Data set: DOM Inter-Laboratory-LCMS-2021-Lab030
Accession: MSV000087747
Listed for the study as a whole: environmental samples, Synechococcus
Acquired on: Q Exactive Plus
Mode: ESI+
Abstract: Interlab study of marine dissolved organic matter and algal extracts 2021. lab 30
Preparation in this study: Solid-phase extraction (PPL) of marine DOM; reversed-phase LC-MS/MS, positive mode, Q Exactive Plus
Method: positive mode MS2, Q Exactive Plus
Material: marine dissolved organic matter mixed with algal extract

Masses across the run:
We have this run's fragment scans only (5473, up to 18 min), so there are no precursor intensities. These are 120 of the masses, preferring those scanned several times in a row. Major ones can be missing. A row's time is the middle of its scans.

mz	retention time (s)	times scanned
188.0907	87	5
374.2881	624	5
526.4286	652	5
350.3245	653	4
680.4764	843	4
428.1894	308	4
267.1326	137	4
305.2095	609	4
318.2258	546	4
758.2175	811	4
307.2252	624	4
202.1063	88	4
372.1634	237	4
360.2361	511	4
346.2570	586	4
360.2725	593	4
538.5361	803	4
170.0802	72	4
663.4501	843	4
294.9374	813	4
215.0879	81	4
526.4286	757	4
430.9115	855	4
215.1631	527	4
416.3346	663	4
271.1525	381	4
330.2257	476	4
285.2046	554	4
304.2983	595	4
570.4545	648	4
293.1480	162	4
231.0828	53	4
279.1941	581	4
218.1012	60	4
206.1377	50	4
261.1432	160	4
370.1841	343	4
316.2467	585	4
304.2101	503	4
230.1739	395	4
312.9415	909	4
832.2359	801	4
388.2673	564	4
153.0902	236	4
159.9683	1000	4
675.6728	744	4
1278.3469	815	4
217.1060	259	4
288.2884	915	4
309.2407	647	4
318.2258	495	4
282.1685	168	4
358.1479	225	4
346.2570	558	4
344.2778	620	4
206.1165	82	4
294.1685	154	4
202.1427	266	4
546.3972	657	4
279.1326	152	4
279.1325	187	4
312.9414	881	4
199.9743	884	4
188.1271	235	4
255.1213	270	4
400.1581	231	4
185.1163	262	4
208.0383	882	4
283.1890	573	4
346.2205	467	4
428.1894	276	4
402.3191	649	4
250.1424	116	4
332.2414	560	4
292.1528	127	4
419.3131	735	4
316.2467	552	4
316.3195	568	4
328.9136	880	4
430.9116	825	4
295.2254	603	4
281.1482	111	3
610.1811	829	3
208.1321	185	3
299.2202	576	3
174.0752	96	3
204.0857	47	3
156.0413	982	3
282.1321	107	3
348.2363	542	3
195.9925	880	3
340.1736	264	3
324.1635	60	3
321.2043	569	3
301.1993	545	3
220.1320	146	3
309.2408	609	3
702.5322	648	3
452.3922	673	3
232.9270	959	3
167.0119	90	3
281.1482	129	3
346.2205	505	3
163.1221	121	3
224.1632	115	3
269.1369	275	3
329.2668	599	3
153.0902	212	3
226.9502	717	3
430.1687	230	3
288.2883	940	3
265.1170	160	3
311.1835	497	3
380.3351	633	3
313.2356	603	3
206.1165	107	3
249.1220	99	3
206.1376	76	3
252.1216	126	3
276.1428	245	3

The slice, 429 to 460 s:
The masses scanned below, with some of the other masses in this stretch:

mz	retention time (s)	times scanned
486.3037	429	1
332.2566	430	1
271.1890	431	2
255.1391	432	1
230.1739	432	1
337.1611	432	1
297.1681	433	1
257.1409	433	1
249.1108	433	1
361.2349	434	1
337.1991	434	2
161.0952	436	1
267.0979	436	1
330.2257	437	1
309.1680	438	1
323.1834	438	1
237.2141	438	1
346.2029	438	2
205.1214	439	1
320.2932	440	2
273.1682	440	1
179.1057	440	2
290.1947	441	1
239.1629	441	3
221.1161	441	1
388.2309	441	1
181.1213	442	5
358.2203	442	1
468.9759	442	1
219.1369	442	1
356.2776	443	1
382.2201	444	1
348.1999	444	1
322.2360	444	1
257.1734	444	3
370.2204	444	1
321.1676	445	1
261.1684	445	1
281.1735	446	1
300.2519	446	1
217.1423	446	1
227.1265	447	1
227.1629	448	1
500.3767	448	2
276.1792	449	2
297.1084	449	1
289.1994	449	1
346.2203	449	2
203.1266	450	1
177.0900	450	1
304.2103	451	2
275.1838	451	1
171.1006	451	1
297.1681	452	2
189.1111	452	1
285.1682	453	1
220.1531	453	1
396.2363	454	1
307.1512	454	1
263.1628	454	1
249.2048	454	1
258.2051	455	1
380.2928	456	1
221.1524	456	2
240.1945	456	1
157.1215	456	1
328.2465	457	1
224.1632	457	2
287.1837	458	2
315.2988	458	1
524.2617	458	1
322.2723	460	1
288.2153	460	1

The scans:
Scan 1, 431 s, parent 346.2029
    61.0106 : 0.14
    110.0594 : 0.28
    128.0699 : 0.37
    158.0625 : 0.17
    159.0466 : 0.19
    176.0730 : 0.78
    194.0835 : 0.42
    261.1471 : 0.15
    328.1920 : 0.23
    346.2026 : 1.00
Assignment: Tentative composition C17H32NO4S+. (p = 0.87).
Assigned peaks:
  61.0106: C2H5S+
  110.0594: C6H8NO+
  128.0699: C6H10NO2+
  158.0625: C7H12NOS+
  159.0466: C7H11O2S+
  176.0730: C7H14NO2S+
  194.0835: C7H16NO3S+
  328.1920: C17H30NO3S+
  346.2026: precursor

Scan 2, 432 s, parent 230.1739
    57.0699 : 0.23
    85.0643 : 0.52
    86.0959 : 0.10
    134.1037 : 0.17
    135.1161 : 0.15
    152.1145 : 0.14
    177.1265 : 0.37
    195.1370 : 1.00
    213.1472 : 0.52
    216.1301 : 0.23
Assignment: Likely formula C12H20O3 ([M+NH4]+, ion C12H24NO3+). (p = 0.94).
Assigned peaks:
  57.0699: C4H9+
  85.0643: C5H9O+
  135.1161: C10H15+
  177.1265: C12H17O+
  195.1370: C12H19O2+
  213.1472: C12H21O3+

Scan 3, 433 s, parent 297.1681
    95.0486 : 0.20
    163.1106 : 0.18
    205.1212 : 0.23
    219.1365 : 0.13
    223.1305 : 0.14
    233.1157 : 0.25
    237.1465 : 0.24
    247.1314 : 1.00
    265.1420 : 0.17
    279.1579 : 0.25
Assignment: Composition C16H25O5+; not identified further. (p = 1.00).
Assigned peaks:
  95.0486: C6H7O+
  163.1106: C11H15O+
  205.1212: C13H17O2+
  219.1365: C14H19O2+
  233.1157: C14H17O3+
  237.1465: C14H21O3+
  247.1314: C15H19O3+
  265.1420: C15H21O4+
  279.1579: C16H23O4+

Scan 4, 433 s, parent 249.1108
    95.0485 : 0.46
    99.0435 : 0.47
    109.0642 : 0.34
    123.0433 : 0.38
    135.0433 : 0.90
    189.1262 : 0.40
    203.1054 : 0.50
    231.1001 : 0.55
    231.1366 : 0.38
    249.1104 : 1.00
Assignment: Composition C14H17O4+; not identified further. (p = 1.00).
Assigned peaks:
  95.0485: C6H7O+
  99.0435: C5H7O2+
  109.0642: C7H9O+
  123.0433: C7H7O2+
  135.0433: C8H7O2+
  203.1054: C13H15O2+
  231.1001: C14H15O3+
  249.1104: precursor

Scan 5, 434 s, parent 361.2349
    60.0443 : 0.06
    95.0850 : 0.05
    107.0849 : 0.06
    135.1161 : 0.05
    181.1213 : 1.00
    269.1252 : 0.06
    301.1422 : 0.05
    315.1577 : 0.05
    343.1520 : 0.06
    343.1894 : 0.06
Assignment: Composition C22H33O4+; not identified further. (p = 1.00).
Assigned peaks:
  95.0850: C7H11+
  107.0849: C8H11+
  135.1161: C10H15+
  181.1213: C11H17O2+

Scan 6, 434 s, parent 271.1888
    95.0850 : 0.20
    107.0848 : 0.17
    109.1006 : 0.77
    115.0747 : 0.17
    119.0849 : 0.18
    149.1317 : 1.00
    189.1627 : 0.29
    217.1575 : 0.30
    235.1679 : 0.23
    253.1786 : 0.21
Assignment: Composition C15H27O4+; not identified further. (p = 1.00).
Assigned peaks:
  95.0850: C7H11+
  107.0848: C8H11+
  109.1006: C8H13+
  115.0747: C6H11O2+
  119.0849: C9H11+
  149.1317: C11H17+
  189.1627: C14H21+
  217.1575: C15H21O+
  235.1679: C15H23O2+
  253.1786: C15H25O3+

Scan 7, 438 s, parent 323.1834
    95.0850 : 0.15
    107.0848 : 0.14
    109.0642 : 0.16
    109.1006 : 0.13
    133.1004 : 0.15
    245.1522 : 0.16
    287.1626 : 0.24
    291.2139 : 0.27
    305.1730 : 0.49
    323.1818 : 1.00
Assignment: Composition C18H27O5+; not identified further. (p = 0.98).
Assigned peaks:
  95.0850: C7H11+
  107.0848: C8H11+
  109.0642: C7H9O+
  109.1006: C8H13+
  133.1004: C10H13+
  245.1522: C16H21O2+
  287.1626: C18H23O3+
  305.1730: C18H25O4+
  323.1818: precursor

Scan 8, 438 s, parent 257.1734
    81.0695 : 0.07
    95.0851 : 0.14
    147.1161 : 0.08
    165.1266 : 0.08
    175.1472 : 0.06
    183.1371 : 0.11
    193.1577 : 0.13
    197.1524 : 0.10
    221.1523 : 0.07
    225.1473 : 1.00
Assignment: Composition C14H25O4+; not identified further. (p = 1.00).
Assigned peaks:
  81.0695: C6H9+
  95.0851: C7H11+
  147.1161: C11H15+
  165.1266: C11H17O+
  175.1472: C13H19+
  183.1371: C11H19O2+
  193.1577: C13H21O+
  197.1524: C12H21O2+
  221.1523: C14H21O2+
  225.1473: C13H21O3+

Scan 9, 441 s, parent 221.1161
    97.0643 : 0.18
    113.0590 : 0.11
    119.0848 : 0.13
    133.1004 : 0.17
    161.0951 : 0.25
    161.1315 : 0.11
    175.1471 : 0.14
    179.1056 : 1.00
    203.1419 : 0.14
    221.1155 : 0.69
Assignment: Composition C13H17O3+; not identified further. (p = 1.00).
Assigned peaks:
  97.0643: C6H9O+
  113.0590: C6H9O2+
  119.0848: C9H11+
  133.1004: C10H13+
  161.0951: C11H13O+
  179.1056: C11H15O2+
  221.1155: precursor

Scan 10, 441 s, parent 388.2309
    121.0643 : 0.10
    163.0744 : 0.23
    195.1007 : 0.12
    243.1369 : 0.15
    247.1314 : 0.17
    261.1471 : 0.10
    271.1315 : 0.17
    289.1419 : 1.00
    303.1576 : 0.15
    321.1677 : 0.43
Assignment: Likely formula C19H30O7 ([M+NH4]+, ion C19H34NO7+). (p = 0.98).
Assigned peaks:
  121.0643: C8H9O+
  163.0744: C10H11O2+
  195.1007: C11H15O3+
  243.1369: C16H19O2+
  261.1471: C16H21O3+
  271.1315: C17H19O3+
  289.1419: C17H21O4+
  303.1576: C18H23O4+
  321.1677: C18H25O5+

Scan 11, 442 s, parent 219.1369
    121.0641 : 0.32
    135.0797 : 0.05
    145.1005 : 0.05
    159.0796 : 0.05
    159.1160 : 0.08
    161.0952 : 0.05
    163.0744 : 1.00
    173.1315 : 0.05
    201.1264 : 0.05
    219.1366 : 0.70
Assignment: Composition C14H19O2+; not identified further. (p = 1.00).
Assigned peaks:
  121.0641: C8H9O+
  135.0797: C9H11O+
  145.1005: C11H13+
  159.0796: C11H11O+
  159.1160: C12H15+
  161.0952: C11H13O+
  163.0744: C10H11O2+
  173.1315: C13H17+
  201.1264: C14H17O+
  219.1366: precursor

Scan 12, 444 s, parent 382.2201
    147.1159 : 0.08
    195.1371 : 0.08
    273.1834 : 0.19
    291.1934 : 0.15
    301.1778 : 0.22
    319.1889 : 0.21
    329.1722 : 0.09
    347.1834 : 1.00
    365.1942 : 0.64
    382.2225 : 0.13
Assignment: Likely formula C20H28O6 ([M+NH4]+, ion C20H32NO6+). (p = 0.99).
Assigned peaks:
  147.1159: C11H15+
  195.1371: C12H19O2+
  273.1834: C18H25O2+
  291.1934: C18H27O3+
  301.1778: C19H25O3+
  319.1889: C19H27O4+
  329.1722: C20H25O4+
  347.1834: C20H27O5+
  365.1942: C20H29O6+
  382.2225: precursor

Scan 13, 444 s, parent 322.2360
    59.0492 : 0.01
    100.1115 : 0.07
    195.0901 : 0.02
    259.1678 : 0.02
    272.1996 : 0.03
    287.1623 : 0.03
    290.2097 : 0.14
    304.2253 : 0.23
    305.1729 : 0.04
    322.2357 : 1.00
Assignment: Composition C19H32NO3+; not identified further. (p = 0.99).
Assigned peaks:
  59.0492: C3H7O+
  100.1115: C6H14N+
  259.1678: C17H23O2+
  272.1996: C18H26NO+
  290.2097: C18H28NO2+
  304.2253: C19H30NO2+
  322.2357: precursor

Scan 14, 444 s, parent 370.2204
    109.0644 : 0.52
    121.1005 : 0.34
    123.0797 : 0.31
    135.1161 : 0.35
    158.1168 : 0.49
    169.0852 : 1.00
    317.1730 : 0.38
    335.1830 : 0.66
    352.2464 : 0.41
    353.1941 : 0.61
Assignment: Composition C19H32NO6+; not identified further. (p = 0.99).
Assigned peaks:
  109.0644: C7H9O+
  121.1005: C9H13+
  123.0797: C8H11O+
  135.1161: C10H15+
  158.1168: C8H16NO2+
  169.0852: C9H13O3+
  317.1730: C19H25O4+
  335.1830: C19H27O5+
  353.1941: C19H29O6+

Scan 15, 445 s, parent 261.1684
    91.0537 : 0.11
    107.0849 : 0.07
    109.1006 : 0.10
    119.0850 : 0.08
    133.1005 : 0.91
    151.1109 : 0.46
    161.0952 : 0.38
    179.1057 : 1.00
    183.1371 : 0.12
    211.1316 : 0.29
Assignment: Likely formula C13H24O5 ([M+H]+, ion C13H25O5+). (p = 1.00).
Assigned peaks:
  91.0537: C7H7+
  107.0849: C8H11+
  109.1006: C8H13+
  119.0850: C9H11+
  133.1005: C10H13+
  151.1109: C10H15O+
  161.0952: C11H13O+
  179.1057: C11H15O2+
  183.1371: C11H19O2+
  211.1316: C12H19O3+

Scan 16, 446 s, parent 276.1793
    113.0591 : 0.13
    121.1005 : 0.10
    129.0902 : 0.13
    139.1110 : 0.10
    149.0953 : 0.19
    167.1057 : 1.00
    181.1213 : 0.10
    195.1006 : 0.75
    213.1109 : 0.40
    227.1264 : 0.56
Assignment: Composition C13H26NO5+; not identified further. (p = 1.00).
Assigned peaks:
  113.0591: C6H9O2+
  121.1005: C9H13+
  129.0902: C7H13O2+
  139.1110: C9H15O+
  149.0953: C10H13O+
  167.1057: C10H15O2+
  181.1213: C11H17O2+
  195.1006: C11H15O3+
  213.1109: C11H17O4+
  227.1264: C12H19O4+

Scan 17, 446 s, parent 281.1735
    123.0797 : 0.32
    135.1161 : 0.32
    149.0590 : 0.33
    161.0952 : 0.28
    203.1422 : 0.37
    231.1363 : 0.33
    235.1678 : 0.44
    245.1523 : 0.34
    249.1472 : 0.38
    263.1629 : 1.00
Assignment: Composition C16H25O4+; not identified further. (p = 1.00).
Assigned peaks:
  123.0797: C8H11O+
  135.1161: C10H15+
  149.0590: C9H9O2+
  161.0952: C11H13O+
  203.1422: C14H19O+
  231.1363: C15H19O2+
  235.1678: C15H23O2+
  245.1523: C16H21O2+
  249.1472: C15H21O3+
  263.1629: C16H23O3+

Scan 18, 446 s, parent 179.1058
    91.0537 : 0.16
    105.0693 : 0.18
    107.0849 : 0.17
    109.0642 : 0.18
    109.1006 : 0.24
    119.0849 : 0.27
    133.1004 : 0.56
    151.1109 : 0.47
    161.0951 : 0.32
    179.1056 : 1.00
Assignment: Composition C11H15O2+; not identified further. (p = 1.00).
Assigned peaks:
  91.0537: C7H7+
  105.0693: C8H9+
  107.0849: C8H11+
  109.0642: C7H9O+
  109.1006: C8H13+
  119.0849: C9H11+
  133.1004: C10H13+
  151.1109: C10H15O+
  161.0951: C11H13O+
  179.1056: precursor

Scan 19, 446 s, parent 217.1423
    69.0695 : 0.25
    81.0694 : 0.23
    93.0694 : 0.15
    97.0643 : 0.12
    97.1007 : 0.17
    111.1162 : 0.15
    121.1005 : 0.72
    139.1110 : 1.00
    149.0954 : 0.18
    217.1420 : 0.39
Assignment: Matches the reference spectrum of 10-Methoxy-10-oxodecanoic acid. Formula C11H20O4, ion [M+H]+, structure COC(=O)CCCCCCCCC(=O)O. In shorthand, FA 10:1;O2 methyl ester. (Organic acids and derivatives > Hydroxy acids and derivatives).
Assigned peaks:
  69.0695: C5H9+
  81.0694: C6H9+
  93.0694: C7H9+
  97.0643: C6H9O+
  97.1007: C7H13+
  111.1162: C8H15+
  121.1005: C9H13+
  139.1110: C9H15O+
  149.0954: C10H13O+
  217.1420: precursor

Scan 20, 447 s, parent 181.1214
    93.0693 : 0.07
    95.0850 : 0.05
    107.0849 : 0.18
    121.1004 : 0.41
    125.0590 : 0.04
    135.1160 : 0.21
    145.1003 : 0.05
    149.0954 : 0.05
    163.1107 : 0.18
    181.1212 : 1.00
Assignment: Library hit: Dihydroactinidiolide; C11H16O2; [M+H]+; CC1(C)CCCC2(C)OC(=O)C=C12. Class: Benzofurans.
Assigned peaks:
  93.0693: C7H9+
  95.0850: C7H11+
  107.0849: C8H11+
  121.1004: C9H13+
  125.0590: C7H9O2+
  135.1160: C10H15+
  145.1003: C11H13+
  163.1107: C11H15O+
  181.1212: precursor

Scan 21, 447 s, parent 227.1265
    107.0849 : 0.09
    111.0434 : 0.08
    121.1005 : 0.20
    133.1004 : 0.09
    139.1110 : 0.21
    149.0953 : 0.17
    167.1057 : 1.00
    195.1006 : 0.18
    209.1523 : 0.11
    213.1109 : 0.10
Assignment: Likely formula C12H18O4 ([M+H]+, ion C12H19O4+). (p = 0.98).
Assigned peaks:
  107.0849: C8H11+
  111.0434: C6H7O2+
  121.1005: C9H13+
  133.1004: C10H13+
  139.1110: C9H15O+
  149.0953: C10H13O+
  167.1057: C10H15O2+
  195.1006: C11H15O3+
  213.1109: C11H17O4+

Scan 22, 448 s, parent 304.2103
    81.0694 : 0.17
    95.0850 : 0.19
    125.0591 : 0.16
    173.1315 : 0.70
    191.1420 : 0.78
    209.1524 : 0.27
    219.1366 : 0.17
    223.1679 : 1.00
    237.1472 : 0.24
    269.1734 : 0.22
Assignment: Likely formula C15H26O5 ([M+NH4]+, ion C15H30NO5+). (p = 0.99).
Assigned peaks:
  81.0694: C6H9+
  95.0850: C7H11+
  125.0591: C7H9O2+
  173.1315: C13H17+
  191.1420: C13H19O+
  209.1524: C13H21O2+
  219.1366: C14H19O2+
  223.1679: C14H23O2+
  237.1472: C14H21O3+
  269.1734: C15H25O4+

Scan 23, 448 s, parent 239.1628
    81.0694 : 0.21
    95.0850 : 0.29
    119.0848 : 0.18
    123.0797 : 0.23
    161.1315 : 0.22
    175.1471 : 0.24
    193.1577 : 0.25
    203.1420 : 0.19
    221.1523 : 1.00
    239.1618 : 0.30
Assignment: Composition C14H23O3+; not identified further. (p = 1.00).
Assigned peaks:
  81.0694: C6H9+
  95.0850: C7H11+
  119.0848: C9H11+
  123.0797: C8H11O+
  161.1315: C12H17+
  175.1471: C13H19+
  193.1577: C13H21O+
  203.1420: C14H19O+
  221.1523: C14H21O2+
  239.1618: precursor

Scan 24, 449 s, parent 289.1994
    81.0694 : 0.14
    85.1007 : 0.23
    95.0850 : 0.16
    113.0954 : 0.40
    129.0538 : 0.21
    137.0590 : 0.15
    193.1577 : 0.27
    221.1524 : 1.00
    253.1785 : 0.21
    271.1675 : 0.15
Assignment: Likely formula C15H28O5 ([M+H]+, ion C15H29O5+). (p = 0.96).
Assigned peaks:
  81.0694: C6H9+
  85.1007: C6H13+
  95.0850: C7H11+
  113.0954: C7H13O+
  129.0538: C6H9O3+
  137.0590: C8H9O2+
  193.1577: C13H21O+
  221.1524: C14H21O2+
  253.1785: C15H25O3+

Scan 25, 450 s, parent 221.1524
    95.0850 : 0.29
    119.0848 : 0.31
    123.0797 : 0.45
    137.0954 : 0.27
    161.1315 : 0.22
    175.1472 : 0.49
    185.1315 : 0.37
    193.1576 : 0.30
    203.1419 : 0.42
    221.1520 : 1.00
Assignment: Composition C14H21O2+; not identified further. (p = 1.00).
Assigned peaks:
  95.0850: C7H11+
  119.0848: C9H11+
  123.0797: C8H11O+
  137.0954: C9H13O+
  161.1315: C12H17+
  175.1472: C13H19+
  185.1315: C14H17+
  193.1576: C13H21O+
  203.1419: C14H19O+
  221.1520: precursor

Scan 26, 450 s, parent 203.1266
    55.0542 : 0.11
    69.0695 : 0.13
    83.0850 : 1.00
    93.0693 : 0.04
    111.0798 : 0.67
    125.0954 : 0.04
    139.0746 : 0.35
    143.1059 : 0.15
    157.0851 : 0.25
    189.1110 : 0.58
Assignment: Composition C10H19O4+; not identified further. (p = 1.00). Likely class: Fatty Acyls. Possibly formed in the source.
Assigned peaks:
  55.0542: C4H7+
  69.0695: C5H9+
  83.0850: C6H11+
  93.0693: C7H9+
  111.0798: C7H11O+
  125.0954: C8H13O+
  139.0746: C8H11O2+
  143.1059: C8H15O2+
  157.0851: C8H13O3+
  189.1110: C9H17O4+

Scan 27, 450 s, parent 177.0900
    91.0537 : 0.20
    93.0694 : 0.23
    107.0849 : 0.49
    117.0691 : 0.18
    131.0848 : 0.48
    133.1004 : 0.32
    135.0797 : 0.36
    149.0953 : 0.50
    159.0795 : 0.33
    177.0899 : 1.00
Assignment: Composition C11H13O2+; not identified further. (p = 1.00).
Assigned peaks:
  91.0537: C7H7+
  93.0694: C7H9+
  107.0849: C8H11+
  117.0691: C9H9+
  131.0848: C10H11+
  133.1004: C10H13+
  135.0797: C9H11O+
  149.0953: C10H13O+
  159.0795: C11H11O+
  177.0899: precursor

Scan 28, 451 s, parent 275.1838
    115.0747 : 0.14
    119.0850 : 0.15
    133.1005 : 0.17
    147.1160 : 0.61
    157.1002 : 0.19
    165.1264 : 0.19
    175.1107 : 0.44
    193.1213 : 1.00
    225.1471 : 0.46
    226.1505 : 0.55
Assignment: Likely formula C14H26O5 ([M+H]+, ion C14H27O5+). (p = 0.95). Likely class: Fatty Acyls.
Assigned peaks:
  115.0747: C6H11O2+
  119.0850: C9H11+
  133.1005: C10H13+
  147.1160: C11H15+
  157.1002: C12H13+
  165.1264: C11H17O+
  175.1107: C12H15O+
  193.1213: C12H17O2+
  225.1471: C13H21O3+

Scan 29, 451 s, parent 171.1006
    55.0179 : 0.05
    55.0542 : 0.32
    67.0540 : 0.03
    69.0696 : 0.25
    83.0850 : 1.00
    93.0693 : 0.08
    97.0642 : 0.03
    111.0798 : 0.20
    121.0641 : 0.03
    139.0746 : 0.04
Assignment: Composition C9H15O3+; not identified further. (p = 1.00).
Assigned peaks:
  55.0179: C3H3O+
  55.0542: C4H7+
  69.0696: C5H9+
  83.0850: C6H11+
  93.0693: C7H9+
  111.0798: C7H11O+

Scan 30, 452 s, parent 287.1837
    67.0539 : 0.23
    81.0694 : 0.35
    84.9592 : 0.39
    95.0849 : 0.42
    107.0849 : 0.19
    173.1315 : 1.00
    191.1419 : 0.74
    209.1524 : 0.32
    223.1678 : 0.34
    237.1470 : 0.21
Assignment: Likely formula C15H26O5 ([M+H]+, ion C15H27O5+). (p = 0.98).
Assigned peaks:
  67.0539: C5H7+
  81.0694: C6H9+
  95.0849: C7H11+
  107.0849: C8H11+
  173.1315: C13H17+
  191.1419: C13H19O+
  209.1524: C13H21O2+
  223.1678: C14H23O2+
  237.1470: C14H21O3+

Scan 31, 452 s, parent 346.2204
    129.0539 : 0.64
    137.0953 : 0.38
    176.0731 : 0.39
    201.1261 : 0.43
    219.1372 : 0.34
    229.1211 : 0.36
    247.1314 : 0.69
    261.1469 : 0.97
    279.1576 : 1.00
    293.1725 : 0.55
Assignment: Likely formula C17H28O6 ([M+NH4]+, ion C17H32NO6+). (p = 0.97).
Assigned peaks:
  129.0539: C6H9O3+
  137.0953: C9H13O+
  201.1261: C14H17O+
  219.1372: C14H19O2+
  229.1211: C15H17O2+
  247.1314: C15H19O3+
  261.1469: C16H21O3+
  279.1576: C16H23O4+
  293.1725: C17H25O4+

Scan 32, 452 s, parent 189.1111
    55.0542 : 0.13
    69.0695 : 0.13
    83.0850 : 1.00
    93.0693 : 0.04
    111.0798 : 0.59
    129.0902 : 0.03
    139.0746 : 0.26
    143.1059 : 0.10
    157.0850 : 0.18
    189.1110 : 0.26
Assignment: Composition C9H17O4+; not identified further. Possibly formed in the source. (p = 1.00).
Assigned peaks:
  55.0542: C4H7+
  69.0695: C5H9+
  83.0850: C6H11+
  111.0798: C7H11O+
  139.0746: C8H11O2+
  143.1059: C8H15O2+
  157.0850: C8H13O3+
  189.1110: precursor

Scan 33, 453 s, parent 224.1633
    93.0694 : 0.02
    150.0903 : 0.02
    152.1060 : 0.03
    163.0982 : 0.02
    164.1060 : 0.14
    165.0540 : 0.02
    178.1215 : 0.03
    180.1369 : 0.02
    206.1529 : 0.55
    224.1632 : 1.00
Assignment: Likely formula C13H21NO2 ([M+H]+, ion C13H22NO2+). (p = 0.84).
Assigned peaks:
  152.1060: C9H14NO+
  164.1060: C10H14NO+
  178.1215: C11H16NO+
  206.1529: C13H20NO+
  224.1632: precursor

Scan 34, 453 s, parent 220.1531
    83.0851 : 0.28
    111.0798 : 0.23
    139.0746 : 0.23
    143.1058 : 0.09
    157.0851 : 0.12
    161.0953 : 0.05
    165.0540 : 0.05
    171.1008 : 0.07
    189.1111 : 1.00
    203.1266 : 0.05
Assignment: Likely formula C10H18O4 ([M+NH4]+, ion C10H22NO4+). (p = 0.98). Likely class: Fatty Acyls.
Ranked candidates for C10H18O4 [M+NH4]+:
  43% Dimethyl suberate, COC(=O)CCCCCCC(=O)OC
  4% COC(=O)CCCCCCCC(=O)O
  3% Sebacic acid, O=C(O)CCCCCCCCC(=O)O
  50% something else
Assigned peaks:
  83.0851: C6H11+
  111.0798: C7H11O+
  139.0746: C8H11O2+
  143.1058: C8H15O2+
  157.0851: C8H13O3+
  171.1008: C9H15O3+
  189.1111: C9H17O4+
  203.1266: C10H19O4+

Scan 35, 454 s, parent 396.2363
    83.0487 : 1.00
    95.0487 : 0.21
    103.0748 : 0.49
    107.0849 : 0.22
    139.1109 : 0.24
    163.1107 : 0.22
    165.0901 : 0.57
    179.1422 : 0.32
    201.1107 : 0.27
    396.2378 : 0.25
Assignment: Composition C21H34NO6+; not identified further. (p = 1.00).
Assigned peaks:
  83.0487: C5H7O+
  95.0487: C6H7O+
  103.0748: C5H11O2+
  107.0849: C8H11+
  139.1109: C9H15O+
  163.1107: C11H15O+
  165.0901: C10H13O2+
  179.1422: C12H19O+
  201.1107: C10H17O4+
  396.2378: precursor

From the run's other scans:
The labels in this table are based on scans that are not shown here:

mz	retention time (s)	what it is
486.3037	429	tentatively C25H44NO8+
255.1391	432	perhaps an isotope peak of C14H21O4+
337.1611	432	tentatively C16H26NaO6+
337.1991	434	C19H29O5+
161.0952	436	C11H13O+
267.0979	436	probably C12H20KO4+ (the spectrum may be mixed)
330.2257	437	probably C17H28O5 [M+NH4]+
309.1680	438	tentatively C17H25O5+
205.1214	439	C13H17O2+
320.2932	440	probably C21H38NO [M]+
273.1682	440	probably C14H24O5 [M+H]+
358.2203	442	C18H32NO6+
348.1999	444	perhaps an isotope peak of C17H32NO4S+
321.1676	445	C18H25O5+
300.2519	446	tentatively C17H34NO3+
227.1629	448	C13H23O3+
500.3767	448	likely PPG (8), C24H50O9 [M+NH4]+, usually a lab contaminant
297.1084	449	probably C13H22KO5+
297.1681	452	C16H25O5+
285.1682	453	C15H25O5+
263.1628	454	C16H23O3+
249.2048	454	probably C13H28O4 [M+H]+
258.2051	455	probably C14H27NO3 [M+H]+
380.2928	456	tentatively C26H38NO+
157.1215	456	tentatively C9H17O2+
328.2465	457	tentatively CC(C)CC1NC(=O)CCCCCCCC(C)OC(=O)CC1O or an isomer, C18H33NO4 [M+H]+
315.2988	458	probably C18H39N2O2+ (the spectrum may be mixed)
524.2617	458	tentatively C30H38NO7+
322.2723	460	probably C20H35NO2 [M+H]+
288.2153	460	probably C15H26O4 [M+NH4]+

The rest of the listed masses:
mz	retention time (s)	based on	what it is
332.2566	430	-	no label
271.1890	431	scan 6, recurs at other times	C15H27O4+ (perhaps background, or a peak's tail)
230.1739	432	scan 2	probably C12H20O3 [M+NH4]+
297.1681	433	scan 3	C16H25O5+
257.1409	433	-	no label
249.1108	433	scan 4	C14H17O4+
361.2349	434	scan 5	C22H33O4+
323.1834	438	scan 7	C18H27O5+
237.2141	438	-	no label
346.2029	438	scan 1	tentatively C17H32NO4S+
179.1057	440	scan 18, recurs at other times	C11H15O2+ (perhaps background, or a peak's tail)
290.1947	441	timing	probably [M+NH4]+ of the molecule that gives 273.1682 (C14H24O5)
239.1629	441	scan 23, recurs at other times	C14H23O3+ (perhaps background, or a peak's tail)
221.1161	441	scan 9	C13H17O3+
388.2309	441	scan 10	probably C19H30O7 [M+NH4]+
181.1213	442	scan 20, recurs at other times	putatively Dihydroactinidiolide, C11H16O2 [M+H]+ (perhaps background, or a peak's tail)
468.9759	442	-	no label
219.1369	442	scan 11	C14H19O2+
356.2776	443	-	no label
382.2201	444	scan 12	probably C20H28O6 [M+NH4]+
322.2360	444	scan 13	C19H32NO3+
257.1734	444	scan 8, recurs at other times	C14H25O4+ (perhaps background, or a peak's tail)
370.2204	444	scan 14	C19H32NO6+
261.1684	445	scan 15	probably C13H24O5 [M+H]+
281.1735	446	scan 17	C16H25O4+
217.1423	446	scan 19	putatively 10-Methoxy-10-oxodecanoic acid, C11H20O4 [M+H]+, usually a lab contaminant
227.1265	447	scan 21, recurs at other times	probably C12H18O4 [M+H]+ (perhaps background, or a peak's tail)
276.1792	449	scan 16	C13H26NO5+
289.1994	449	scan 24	probably C15H28O5 [M+H]+
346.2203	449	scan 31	probably C17H28O6 [M+NH4]+
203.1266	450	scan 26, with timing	probably [M+H]+ of the molecule that gives 220.1531 (C10H18O4)
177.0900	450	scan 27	C11H13O2+
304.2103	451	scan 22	probably C15H26O5 [M+NH4]+
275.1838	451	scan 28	probably C14H26O5 [M+H]+
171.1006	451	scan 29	C9H15O3+
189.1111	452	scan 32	C9H17O4+
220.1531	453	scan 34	probably C10H18O4 [M+NH4]+
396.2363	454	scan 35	C21H34NO6+
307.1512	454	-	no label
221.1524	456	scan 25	C14H21O2+
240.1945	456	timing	probably [M+H-H2O]+ of the molecule that gives 258.2051 (C14H27NO3)
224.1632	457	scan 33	probably C13H21NO2 [M+H]+
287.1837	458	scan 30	probably C15H26O5 [M+H]+

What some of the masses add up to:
- At 440 s, 2 masses probably come from one molecule, C14H24O5: 273.1682 [M+H]+ and 290.1947 [M+NH4]+.
- At 453 s, 2 masses probably come from one molecule, C10H18O4: 220.1531 [M+NH4]+ and 203.1266 [M+H]+.
- At 455 s, 2 masses probably come from one molecule, C14H27NO3: 258.2051 [M+H]+ and 240.1945 [M+H-H2O]+.